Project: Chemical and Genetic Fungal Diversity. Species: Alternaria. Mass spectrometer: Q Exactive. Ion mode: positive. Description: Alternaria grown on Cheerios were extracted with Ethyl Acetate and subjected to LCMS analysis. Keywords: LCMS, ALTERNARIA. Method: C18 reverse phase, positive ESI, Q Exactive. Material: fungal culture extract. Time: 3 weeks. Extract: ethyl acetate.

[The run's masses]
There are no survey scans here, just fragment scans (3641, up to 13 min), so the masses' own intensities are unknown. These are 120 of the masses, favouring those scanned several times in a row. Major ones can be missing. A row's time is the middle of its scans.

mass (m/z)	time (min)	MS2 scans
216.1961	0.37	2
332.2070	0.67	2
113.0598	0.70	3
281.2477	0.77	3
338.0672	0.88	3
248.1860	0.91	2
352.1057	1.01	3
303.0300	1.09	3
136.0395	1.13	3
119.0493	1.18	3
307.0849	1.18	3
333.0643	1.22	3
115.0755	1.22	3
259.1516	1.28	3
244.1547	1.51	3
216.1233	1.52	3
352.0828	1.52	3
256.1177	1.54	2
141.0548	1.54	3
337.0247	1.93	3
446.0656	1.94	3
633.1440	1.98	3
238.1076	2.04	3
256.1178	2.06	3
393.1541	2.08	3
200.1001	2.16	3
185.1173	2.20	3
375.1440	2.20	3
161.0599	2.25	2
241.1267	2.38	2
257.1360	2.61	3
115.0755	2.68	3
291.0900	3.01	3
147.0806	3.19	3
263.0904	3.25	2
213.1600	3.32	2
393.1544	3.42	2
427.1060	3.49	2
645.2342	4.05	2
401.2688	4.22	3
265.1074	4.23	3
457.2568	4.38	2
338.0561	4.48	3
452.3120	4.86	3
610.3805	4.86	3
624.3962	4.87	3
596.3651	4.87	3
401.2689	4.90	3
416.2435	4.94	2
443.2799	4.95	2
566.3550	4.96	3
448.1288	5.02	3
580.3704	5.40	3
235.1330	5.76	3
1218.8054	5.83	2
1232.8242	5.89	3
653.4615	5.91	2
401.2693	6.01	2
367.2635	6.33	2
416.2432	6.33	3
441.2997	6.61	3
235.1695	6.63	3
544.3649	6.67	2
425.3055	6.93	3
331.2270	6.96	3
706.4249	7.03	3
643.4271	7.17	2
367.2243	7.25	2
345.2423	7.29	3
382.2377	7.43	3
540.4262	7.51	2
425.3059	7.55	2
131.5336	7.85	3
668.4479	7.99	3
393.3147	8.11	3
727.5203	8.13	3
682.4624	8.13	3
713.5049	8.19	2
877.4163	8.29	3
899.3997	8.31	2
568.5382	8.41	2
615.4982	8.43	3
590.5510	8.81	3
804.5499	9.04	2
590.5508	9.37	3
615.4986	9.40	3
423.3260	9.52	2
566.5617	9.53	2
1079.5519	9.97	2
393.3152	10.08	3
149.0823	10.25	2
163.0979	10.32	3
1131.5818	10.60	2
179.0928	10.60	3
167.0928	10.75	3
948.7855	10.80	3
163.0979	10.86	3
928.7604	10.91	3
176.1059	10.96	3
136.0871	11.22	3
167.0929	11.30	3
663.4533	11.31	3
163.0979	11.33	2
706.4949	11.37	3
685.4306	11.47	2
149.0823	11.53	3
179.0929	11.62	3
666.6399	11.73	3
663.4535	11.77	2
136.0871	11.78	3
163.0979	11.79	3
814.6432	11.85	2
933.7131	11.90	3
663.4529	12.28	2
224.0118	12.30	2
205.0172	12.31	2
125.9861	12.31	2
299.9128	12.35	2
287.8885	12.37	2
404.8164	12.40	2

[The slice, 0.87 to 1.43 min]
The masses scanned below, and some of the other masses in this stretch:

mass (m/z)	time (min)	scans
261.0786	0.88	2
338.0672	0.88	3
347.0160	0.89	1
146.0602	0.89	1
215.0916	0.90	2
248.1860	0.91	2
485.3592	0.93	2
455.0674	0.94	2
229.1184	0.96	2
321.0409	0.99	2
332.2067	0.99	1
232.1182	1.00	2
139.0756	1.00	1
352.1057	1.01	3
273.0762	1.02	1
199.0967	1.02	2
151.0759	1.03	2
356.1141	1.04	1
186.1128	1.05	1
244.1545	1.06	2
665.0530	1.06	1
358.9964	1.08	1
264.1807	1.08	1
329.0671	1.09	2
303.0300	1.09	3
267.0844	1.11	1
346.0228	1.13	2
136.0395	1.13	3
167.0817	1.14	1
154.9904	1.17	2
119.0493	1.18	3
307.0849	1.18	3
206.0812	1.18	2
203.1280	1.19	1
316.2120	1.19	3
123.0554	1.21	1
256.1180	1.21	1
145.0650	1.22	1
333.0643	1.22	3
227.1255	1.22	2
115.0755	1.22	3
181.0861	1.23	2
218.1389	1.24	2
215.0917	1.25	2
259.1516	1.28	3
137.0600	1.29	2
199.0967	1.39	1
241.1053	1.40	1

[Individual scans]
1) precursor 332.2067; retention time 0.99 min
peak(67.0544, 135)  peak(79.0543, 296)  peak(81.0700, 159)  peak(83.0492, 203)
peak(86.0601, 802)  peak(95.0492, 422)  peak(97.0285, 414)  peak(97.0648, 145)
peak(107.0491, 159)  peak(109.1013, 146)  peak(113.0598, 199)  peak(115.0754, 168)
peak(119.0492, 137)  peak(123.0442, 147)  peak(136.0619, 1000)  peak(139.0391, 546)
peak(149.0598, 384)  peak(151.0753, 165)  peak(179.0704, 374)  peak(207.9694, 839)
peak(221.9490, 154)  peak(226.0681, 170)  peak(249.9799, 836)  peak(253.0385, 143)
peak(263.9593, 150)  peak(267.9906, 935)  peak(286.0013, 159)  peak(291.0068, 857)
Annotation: Tentative composition C16H30NO6+. This scan alone may not settle the call.
Peaks:
  179.0704: C10H11O3+
  151.0753: C9H11O2+
  149.0598: C9H9O2+
  139.0391: C7H7O3+
  123.0442: C7H7O2+
  119.0492: C8H7O+
  115.0754: C6H11O2+
  113.0598: C6H9O2+
  109.1013: C8H13+
  107.0491: C7H7O+
  97.0648: C6H9O+
  97.0285: C5H5O2+
  95.0492: C6H7O+
  83.0492: C5H7O+
  81.0700: C6H9+
  79.0543: C6H7+
  67.0544: C5H7+

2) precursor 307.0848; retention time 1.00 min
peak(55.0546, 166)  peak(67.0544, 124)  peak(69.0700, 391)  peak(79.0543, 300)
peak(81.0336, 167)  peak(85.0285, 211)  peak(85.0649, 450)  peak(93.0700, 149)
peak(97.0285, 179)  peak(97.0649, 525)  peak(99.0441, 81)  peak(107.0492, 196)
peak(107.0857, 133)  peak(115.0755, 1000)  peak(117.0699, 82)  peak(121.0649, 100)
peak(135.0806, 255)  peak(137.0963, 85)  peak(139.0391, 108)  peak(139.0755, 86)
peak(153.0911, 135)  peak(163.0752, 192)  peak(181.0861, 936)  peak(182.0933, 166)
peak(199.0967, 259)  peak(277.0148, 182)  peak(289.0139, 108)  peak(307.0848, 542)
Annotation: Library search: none. Tentative formulas, best first: C12H19O7S+, score 0.87. The first would be C12H18O7S as [M+H]+. Under C12H19O7S+: fragment formulas: 199.0967 C10H15O4+, 181.0861 C10H13O3+, 163.0752 C10H11O2+, 153.0911 C9H13O2+, 139.0755 C8H11O2+, 139.0391 C7H7O3+, 137.0963 C9H13O+, 135.0806 C9H11O+, 121.0649 C8H9O+, 117.0699 C9H9+, 115.0755 C6H11O2+, 107.0857 C8H11+, 107.0492 C7H7O+, 99.0441 C5H7O2+, 97.0649 C6H9O+, 97.0285 C5H5O2+, 93.0700 C7H9+, 85.0649 C5H9O+, 85.0285 C4H5O2+, 81.0336 C5H5O+, 79.0543 C6H7+, 69.0700 C5H9+, 67.0544 C5H7+, 55.0546 C4H7+.

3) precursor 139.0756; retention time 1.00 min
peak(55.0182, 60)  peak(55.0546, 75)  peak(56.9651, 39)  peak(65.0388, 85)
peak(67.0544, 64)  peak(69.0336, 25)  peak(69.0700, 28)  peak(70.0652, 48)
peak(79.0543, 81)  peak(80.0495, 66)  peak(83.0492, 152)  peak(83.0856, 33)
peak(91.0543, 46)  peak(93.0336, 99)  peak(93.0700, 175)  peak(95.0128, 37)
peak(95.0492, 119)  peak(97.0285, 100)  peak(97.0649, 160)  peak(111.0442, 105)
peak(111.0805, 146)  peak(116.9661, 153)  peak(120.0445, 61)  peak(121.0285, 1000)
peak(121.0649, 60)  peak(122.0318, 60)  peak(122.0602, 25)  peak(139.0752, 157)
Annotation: The ion is C8H11O2+.

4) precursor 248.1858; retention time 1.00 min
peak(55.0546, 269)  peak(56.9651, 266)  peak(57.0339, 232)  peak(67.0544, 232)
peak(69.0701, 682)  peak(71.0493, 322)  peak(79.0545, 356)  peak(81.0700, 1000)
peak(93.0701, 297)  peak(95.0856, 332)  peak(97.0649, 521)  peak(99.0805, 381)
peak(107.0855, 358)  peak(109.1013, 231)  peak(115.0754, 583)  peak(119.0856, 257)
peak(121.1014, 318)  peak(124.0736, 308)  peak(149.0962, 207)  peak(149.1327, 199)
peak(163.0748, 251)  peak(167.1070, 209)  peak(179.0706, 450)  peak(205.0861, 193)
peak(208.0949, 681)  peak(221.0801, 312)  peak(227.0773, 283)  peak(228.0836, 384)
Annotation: Tentative composition C12H26NO4+. This scan alone may not settle the call.
Peaks:
  167.1070: C10H15O2+
  149.1327: C11H17+
  149.0962: C10H13O+
  121.1014: C9H13+
  119.0856: C9H11+
  115.0754: C6H11O2+
  109.1013: C8H13+
  107.0855: C8H11+
  99.0805: C6H11O+
  97.0649: C6H9O+
  95.0856: C7H11+
  93.0701: C7H9+
  81.0700: C6H9+
  79.0545: C6H7+
  71.0493: C4H7O+
  69.0701: C5H9+
  67.0544: C5H7+
  57.0339: C3H5O+
  55.0546: C4H7+

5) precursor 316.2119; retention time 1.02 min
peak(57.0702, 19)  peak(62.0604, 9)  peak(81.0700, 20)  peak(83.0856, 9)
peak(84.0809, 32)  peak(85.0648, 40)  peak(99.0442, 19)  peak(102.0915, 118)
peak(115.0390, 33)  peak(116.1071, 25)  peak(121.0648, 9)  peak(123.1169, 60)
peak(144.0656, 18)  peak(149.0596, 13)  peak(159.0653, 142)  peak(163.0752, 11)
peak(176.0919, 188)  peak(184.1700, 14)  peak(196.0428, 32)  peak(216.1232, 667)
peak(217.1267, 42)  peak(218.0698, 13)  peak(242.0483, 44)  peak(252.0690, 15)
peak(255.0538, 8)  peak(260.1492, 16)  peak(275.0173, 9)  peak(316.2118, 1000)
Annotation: Tentatively COC(=O)CCC(=O)OCCN1C(C)(C)CC(O)CC1(C)C (C16H29NO5, [M+H]+).
Peaks:
  316.2118: C16H30NO5+ (precursor)
  216.1232: C10H18NO4+
  176.0919: C7H14NO4+
  159.0653: C7H11O4+
  123.1169: C9H15+
  115.0390: C5H7O3+
  102.0915: C5H12NO+
  85.0648: C5H9O+
  84.0809: C5H10N+
Chance of each structure for C16H29NO5 [M+H]+:
  0.64 COC(=O)CCC(=O)OCCN1C(C)(C)CC(O)CC1(C)C
  0.06 C=C(CC(=O)OC)OOCCN1C(C)(C)CC(O)CC1(C)C
  0.03 COC(=O)CCC(=O)OCCN1C(C)(C)CCC(O)C1(C)C
  0.27 none of these

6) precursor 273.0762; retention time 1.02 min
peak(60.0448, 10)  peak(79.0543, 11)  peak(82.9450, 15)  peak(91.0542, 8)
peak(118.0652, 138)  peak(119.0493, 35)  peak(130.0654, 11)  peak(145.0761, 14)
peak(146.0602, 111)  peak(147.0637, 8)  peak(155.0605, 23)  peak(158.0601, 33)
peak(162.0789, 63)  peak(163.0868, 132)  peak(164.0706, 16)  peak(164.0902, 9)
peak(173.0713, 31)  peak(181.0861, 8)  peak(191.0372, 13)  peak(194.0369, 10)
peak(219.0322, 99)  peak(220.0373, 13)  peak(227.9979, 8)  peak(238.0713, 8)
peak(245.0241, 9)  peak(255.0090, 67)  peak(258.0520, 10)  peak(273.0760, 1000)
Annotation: Reads as calcium adduct ion (CaC9H17N2O5+).

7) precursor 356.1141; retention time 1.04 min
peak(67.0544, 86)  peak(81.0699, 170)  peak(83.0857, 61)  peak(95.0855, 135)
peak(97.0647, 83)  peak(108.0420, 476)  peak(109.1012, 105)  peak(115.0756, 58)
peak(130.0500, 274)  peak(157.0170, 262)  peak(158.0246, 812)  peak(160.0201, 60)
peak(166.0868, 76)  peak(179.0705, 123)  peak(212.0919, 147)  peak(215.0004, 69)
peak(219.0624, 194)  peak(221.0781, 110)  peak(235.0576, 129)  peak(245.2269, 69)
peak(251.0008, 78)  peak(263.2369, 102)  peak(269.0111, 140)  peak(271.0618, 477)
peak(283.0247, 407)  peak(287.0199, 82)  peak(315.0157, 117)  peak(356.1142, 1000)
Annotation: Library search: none. Tentative formulas, best first: C14H23NNaO6S+, score 0.13. By mass alone: 166.0868 C9H12NO2+, 130.0500 C5H8NO3+, 115.0756 C6H11O2+, 109.1012 C8H13+, 97.0647 C6H9O+, 95.0855 C7H11+, 83.0857 C6H11+, 81.0699 C6H9+, 67.0544 C5H7+.

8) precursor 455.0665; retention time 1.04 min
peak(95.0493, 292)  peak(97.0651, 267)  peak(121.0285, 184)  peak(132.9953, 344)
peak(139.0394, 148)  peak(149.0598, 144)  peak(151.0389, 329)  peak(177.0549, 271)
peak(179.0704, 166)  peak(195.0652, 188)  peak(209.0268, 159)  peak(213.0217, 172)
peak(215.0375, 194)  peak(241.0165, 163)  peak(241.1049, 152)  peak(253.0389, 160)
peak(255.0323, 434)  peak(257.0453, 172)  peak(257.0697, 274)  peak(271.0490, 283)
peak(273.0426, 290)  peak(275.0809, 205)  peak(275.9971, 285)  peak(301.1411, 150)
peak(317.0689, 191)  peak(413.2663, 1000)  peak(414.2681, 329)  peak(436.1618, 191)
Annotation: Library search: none. Formula: undetermined. By mass alone: 139.0394 C7H7O3+, 97.0651 C6H9O+, 95.0493 C6H7O+.

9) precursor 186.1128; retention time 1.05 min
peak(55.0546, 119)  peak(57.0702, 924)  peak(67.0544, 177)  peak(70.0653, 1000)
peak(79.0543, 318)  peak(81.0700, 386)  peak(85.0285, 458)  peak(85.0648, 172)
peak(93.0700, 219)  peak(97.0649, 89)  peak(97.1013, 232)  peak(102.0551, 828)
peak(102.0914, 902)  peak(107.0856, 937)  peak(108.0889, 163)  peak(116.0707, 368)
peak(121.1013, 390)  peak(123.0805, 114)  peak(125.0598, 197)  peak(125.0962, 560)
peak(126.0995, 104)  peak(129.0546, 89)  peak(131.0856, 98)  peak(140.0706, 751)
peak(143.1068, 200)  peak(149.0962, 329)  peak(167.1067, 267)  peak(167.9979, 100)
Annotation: Ion C9H16NO3+, likely [M+H]+ of C9H15NO3; structure open.
Peaks:
  143.1068: C8H15O2+ (HNCO lost)
  140.0706: C7H10NO2+ (C2H6O lost)
  129.0546: C6H9O3+ (C3H7N lost)
  125.0962: C8H13O+ (CH3NO2 lost)
  125.0598: C7H9O2+ (C2H7NO lost)
  123.0805: C8H11O+ (CH5NO2 lost)
  116.0707: C5H10NO2+ (C4H6O lost)
  107.0856: C8H11+ (CH5NO3 lost)
  102.0914: C5H12NO+ (C4H4O2 lost)
  102.0551: C4H8NO2+ (C5H8O lost)
  97.1013: C7H13+ (C2H3NO3 lost)
  97.0649: C6H9O+ (C3H7NO2 lost)
  93.0700: C7H9+ (C2H7NO3 lost)
  85.0648: C5H9O+
  85.0285: C4H5O2+
  81.0700: C6H9+
  79.0543: C6H7+
  70.0653: C4H8N+
  67.0544: C5H7+
  57.0702: C4H9+
  55.0546: C4H7+

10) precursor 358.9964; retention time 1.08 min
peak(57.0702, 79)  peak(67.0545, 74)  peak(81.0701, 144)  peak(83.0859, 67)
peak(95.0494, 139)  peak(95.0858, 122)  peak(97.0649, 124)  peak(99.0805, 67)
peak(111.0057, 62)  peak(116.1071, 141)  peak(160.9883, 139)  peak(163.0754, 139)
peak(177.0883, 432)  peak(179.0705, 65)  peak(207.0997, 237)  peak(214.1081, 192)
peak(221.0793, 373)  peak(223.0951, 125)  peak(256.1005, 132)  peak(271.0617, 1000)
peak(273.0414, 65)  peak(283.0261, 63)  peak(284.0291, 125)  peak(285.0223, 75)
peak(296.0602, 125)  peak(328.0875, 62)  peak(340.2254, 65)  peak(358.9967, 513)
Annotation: Ion C12H14Cl2KN2O4+, likely [M+K]+ of C12H14Cl2N2O4; structure open. This ion alone may not settle the call.
Peaks:
  358.9967: C12H14Cl2KN2O4+ (precursor)
  283.0261: C9H13Cl2N2O4+ (C3HK lost)
  271.0617: C12H14ClNO4+•
  179.0705: C10H11O3+
  163.0754: C10H11O2+
  116.1071: C6H14NO+
  99.0805: C6H11O+
  97.0649: C6H9O+
  95.0858: C7H11+
  95.0494: C6H7O+
  83.0859: C6H11+
  81.0701: C6H9+
  67.0545: C5H7+
  57.0702: C4H9+

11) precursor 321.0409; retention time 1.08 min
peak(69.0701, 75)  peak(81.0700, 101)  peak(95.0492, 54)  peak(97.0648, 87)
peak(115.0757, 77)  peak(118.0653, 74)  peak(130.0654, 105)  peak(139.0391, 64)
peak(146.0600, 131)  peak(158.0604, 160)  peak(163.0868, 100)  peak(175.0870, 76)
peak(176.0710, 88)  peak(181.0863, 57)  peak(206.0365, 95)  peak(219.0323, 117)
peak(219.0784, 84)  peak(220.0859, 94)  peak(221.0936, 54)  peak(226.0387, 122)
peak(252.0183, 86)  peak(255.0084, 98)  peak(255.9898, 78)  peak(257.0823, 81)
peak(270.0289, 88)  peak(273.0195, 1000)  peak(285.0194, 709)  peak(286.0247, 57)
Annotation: Ion C12H15Cl2N2O4+, likely [M+H]+ of C12H14Cl2N2O4; structure open.
Peaks:
  285.0194: C12H11Cl2N2O2+ (2 H2O lost)
  273.0195: C11H11Cl2N2O2+ (CH4O2 lost)
  255.0084: C11H9Cl2N2O+
  252.0183: C9H12Cl2NO3+ (C3H3NO lost)
  226.0387: C11H11ClO3+•
  219.0323: C11H8ClN2O+
  206.0365: C11H9ClNO+
  181.0863: C10H13O3+
  176.0710: C10H10NO2+
  175.0870: C10H11N2O+
  163.0868: C9H11N2O+
  158.0604: C10H8NO+
  146.0600: C9H8NO+
  139.0391: C7H7O3+
  130.0654: C9H8N+
  118.0653: C8H8N+
  115.0757: C6H11O2+
  97.0648: C6H9O+
  95.0492: C6H7O+
  81.0700: C6H9+
  69.0701: C5H9+
Chance of each structure for C12H14Cl2N2O4 [M+H]+:
  0.41 NC(=O)c1ccc(C(O)C(CO)NC(=O)C(Cl)Cl)cc1
  0.59 none of these

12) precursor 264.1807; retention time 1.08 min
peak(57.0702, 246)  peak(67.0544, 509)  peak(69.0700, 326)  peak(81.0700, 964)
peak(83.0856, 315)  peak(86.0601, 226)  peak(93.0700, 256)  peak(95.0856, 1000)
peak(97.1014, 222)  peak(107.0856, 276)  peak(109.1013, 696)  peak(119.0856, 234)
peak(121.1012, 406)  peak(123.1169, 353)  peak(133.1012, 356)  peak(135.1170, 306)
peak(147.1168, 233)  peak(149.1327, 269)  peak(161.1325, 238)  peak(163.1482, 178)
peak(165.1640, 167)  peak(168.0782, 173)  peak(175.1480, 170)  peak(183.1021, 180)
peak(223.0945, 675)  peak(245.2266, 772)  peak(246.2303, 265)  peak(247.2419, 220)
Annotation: The ion is C12H26NO5+. This ion alone may not settle the call.
Peaks:
  183.1021: C10H15O3+
  168.0782: C9H12O3+•
  149.1327: C11H17+
  147.1168: C11H15+
  135.1170: C10H15+
  133.1012: C10H13+
  123.1169: C9H15+
  121.1012: C9H13+
  119.0856: C9H11+
  109.1013: C8H13+
  107.0856: C8H11+
  97.1014: C7H13+
  95.0856: C7H11+
  93.0700: C7H9+
  86.0601: C4H8NO+
  83.0856: C6H11+
  81.0700: C6H9+
  69.0700: C5H9+
  67.0544: C5H7+
  57.0702: C4H9+

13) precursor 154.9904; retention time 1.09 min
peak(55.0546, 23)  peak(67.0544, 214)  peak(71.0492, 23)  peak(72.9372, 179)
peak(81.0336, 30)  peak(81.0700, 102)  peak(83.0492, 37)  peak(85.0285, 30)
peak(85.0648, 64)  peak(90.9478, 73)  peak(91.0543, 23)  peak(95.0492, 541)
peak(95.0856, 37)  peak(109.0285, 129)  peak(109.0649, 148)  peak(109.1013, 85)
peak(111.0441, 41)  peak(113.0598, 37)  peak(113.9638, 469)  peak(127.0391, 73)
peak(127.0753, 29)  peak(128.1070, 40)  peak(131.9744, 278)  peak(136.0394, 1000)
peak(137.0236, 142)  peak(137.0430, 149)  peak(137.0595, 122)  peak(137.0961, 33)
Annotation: Reads as iron adduct ion (FeC4H7N2O+).

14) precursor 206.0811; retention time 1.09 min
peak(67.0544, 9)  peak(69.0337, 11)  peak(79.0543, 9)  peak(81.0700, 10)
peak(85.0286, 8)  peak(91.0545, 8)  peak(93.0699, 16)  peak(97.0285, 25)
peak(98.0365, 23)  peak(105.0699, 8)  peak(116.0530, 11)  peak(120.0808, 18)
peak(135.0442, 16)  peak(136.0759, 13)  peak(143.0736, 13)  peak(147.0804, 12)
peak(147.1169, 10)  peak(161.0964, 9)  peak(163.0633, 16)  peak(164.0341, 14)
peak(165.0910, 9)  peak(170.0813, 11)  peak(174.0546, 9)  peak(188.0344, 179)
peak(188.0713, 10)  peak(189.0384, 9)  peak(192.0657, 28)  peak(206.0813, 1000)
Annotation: The ion is C11H12NO3+.

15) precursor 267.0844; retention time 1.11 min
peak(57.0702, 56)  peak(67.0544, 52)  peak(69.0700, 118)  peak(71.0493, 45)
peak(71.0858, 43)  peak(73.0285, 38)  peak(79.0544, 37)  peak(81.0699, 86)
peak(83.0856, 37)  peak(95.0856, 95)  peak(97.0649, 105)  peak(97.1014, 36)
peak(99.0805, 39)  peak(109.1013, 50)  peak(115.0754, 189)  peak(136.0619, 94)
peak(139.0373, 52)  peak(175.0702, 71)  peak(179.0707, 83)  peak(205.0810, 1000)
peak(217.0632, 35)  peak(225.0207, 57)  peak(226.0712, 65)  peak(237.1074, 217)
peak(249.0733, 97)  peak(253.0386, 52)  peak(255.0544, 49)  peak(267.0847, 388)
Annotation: Ion C11H16NaO6+, likely [M+Na]+ of C11H16O6; structure open. Much of the strong signal is not assigned to this ion.

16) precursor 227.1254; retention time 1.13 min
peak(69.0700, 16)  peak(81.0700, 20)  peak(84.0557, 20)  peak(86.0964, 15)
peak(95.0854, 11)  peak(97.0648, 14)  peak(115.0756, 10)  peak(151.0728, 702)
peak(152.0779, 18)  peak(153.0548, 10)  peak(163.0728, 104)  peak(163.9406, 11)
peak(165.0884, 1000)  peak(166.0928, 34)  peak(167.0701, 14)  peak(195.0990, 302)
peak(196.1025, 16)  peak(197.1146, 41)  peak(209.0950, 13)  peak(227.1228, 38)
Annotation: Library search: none. Tentative formulas, best first: C10H20NaO4+, score 0.14. Losses from the precursor: CH4O to 195.0990.

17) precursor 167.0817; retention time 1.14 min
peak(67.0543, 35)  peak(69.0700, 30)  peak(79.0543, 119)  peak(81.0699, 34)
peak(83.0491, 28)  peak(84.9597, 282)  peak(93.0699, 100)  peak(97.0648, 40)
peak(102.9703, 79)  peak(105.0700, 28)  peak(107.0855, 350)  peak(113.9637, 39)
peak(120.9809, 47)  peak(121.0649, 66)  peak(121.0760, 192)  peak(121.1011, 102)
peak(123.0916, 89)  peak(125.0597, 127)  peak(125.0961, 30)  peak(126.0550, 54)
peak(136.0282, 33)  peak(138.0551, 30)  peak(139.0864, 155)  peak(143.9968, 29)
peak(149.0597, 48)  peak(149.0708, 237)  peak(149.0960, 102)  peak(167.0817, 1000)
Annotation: Ion C8H11N2O2+, likely [M+H]+ of C8H10N2O2; structure open.

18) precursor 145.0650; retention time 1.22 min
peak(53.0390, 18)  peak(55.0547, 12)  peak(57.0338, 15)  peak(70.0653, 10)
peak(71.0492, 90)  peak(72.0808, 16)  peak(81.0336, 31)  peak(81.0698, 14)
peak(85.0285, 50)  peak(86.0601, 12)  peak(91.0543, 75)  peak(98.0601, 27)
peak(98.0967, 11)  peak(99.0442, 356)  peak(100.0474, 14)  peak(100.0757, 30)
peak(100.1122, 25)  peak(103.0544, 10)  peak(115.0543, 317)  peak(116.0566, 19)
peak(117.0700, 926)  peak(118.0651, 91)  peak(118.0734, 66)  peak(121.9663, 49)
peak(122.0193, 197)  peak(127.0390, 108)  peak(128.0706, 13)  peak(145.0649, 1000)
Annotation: The ion is C10H9O+.
Peaks:
  145.0649: C10H9O+ (precursor)
  117.0700: C9H9+ (CO lost)
  115.0543: C9H7+ (CH2O lost)
  91.0543: C7H7+ (C3H2O lost)

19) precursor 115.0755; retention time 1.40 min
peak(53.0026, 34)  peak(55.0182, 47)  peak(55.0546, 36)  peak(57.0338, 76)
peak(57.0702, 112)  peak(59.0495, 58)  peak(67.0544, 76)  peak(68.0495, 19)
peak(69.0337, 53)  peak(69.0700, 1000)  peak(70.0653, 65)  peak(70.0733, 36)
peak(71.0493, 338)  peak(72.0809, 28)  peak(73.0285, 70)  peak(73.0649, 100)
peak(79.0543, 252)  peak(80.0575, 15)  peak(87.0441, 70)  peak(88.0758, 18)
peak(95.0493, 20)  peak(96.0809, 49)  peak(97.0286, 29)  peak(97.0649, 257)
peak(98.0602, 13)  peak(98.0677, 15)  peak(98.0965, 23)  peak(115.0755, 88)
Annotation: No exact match. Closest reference: Mevalolactone, CC1(O)CCOC(=O)C1 ([M+H]+ 131.0703), shifted by -15.9949 (-O). 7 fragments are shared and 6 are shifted. Likely C6H10O2, observed as [M+H]+. Reads as one oxygen fewer (a deoxy form). The scaffold is a hypothesis.
Peaks:
  115.0755: C6H11O2+ (precursor)
  97.0649: C6H9O+ (H2O lost)
  87.0441: C4H7O2+ (C2H4 lost)
  79.0543: C6H7+ (2 H2O lost)
  73.0649: C4H9O+ (C2H2O lost)
  71.0493: C4H7O+ (C2H4O lost)
  69.0700: C5H9+ (CH2O2 lost)
  69.0337: C4H5O+ (C2H6O lost)
  67.0544: C5H7+ (CH4O2 lost)
  59.0495: C3H7O+ (C3H4O lost)
  57.0702: C4H9+ (C2H2O2 lost)
  55.0546: C4H7+ (C2H4O2 lost)
  53.0026: C3HO+

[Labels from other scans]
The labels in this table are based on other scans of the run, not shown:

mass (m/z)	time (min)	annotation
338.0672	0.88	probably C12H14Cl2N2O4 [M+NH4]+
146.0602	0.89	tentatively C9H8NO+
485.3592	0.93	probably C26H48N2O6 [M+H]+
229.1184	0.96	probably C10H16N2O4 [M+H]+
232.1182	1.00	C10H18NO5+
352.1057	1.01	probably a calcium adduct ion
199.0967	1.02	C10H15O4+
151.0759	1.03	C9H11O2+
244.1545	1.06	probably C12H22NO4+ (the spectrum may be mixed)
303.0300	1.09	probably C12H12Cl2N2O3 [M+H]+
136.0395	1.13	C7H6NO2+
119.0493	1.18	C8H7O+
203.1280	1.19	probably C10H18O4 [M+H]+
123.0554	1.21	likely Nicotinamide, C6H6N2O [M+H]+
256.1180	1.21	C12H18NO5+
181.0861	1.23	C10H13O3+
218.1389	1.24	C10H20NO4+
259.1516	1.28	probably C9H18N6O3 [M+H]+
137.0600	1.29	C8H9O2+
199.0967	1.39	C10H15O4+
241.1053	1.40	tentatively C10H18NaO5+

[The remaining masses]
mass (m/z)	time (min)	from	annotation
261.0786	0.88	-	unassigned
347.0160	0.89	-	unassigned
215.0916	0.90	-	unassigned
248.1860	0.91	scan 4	tentatively C12H26NO4+
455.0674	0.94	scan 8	unassigned
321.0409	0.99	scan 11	probably C12H14Cl2N2O4 [M+H]+
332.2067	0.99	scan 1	tentatively C16H30NO6+
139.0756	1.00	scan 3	probably C8H11O2+
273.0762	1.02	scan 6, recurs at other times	probably a calcium adduct ion (perhaps background, or a peak's tail)
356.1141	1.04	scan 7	unassigned
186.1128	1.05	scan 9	probably C9H15NO3 [M+H]+
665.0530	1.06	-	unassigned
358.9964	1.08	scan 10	probably C12H14Cl2N2O4 [M+K]+
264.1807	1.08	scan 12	probably C12H26NO5+
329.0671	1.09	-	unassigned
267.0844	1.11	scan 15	probably C11H16O6 [M+Na]+ (the spectrum may be mixed)
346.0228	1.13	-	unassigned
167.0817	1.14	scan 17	probably C8H10N2O2 [M+H]+
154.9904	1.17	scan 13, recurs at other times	probably an iron adduct ion (perhaps background, or a peak's tail)
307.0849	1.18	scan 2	unassigned
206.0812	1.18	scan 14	probably C11H12NO3+
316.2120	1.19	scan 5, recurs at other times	tentatively COC(=O)CCC(=O)OCCN1C(C)(C)CC(O)CC1(C)C, C16H29NO5 [M+H]+, usually a lab contaminant (perhaps background, or a peak's tail)
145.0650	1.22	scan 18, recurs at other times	C10H9O+ (perhaps background, or a peak's tail)
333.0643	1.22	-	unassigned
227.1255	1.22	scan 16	unassigned
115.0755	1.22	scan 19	probably C6H10O2 [M+H]+
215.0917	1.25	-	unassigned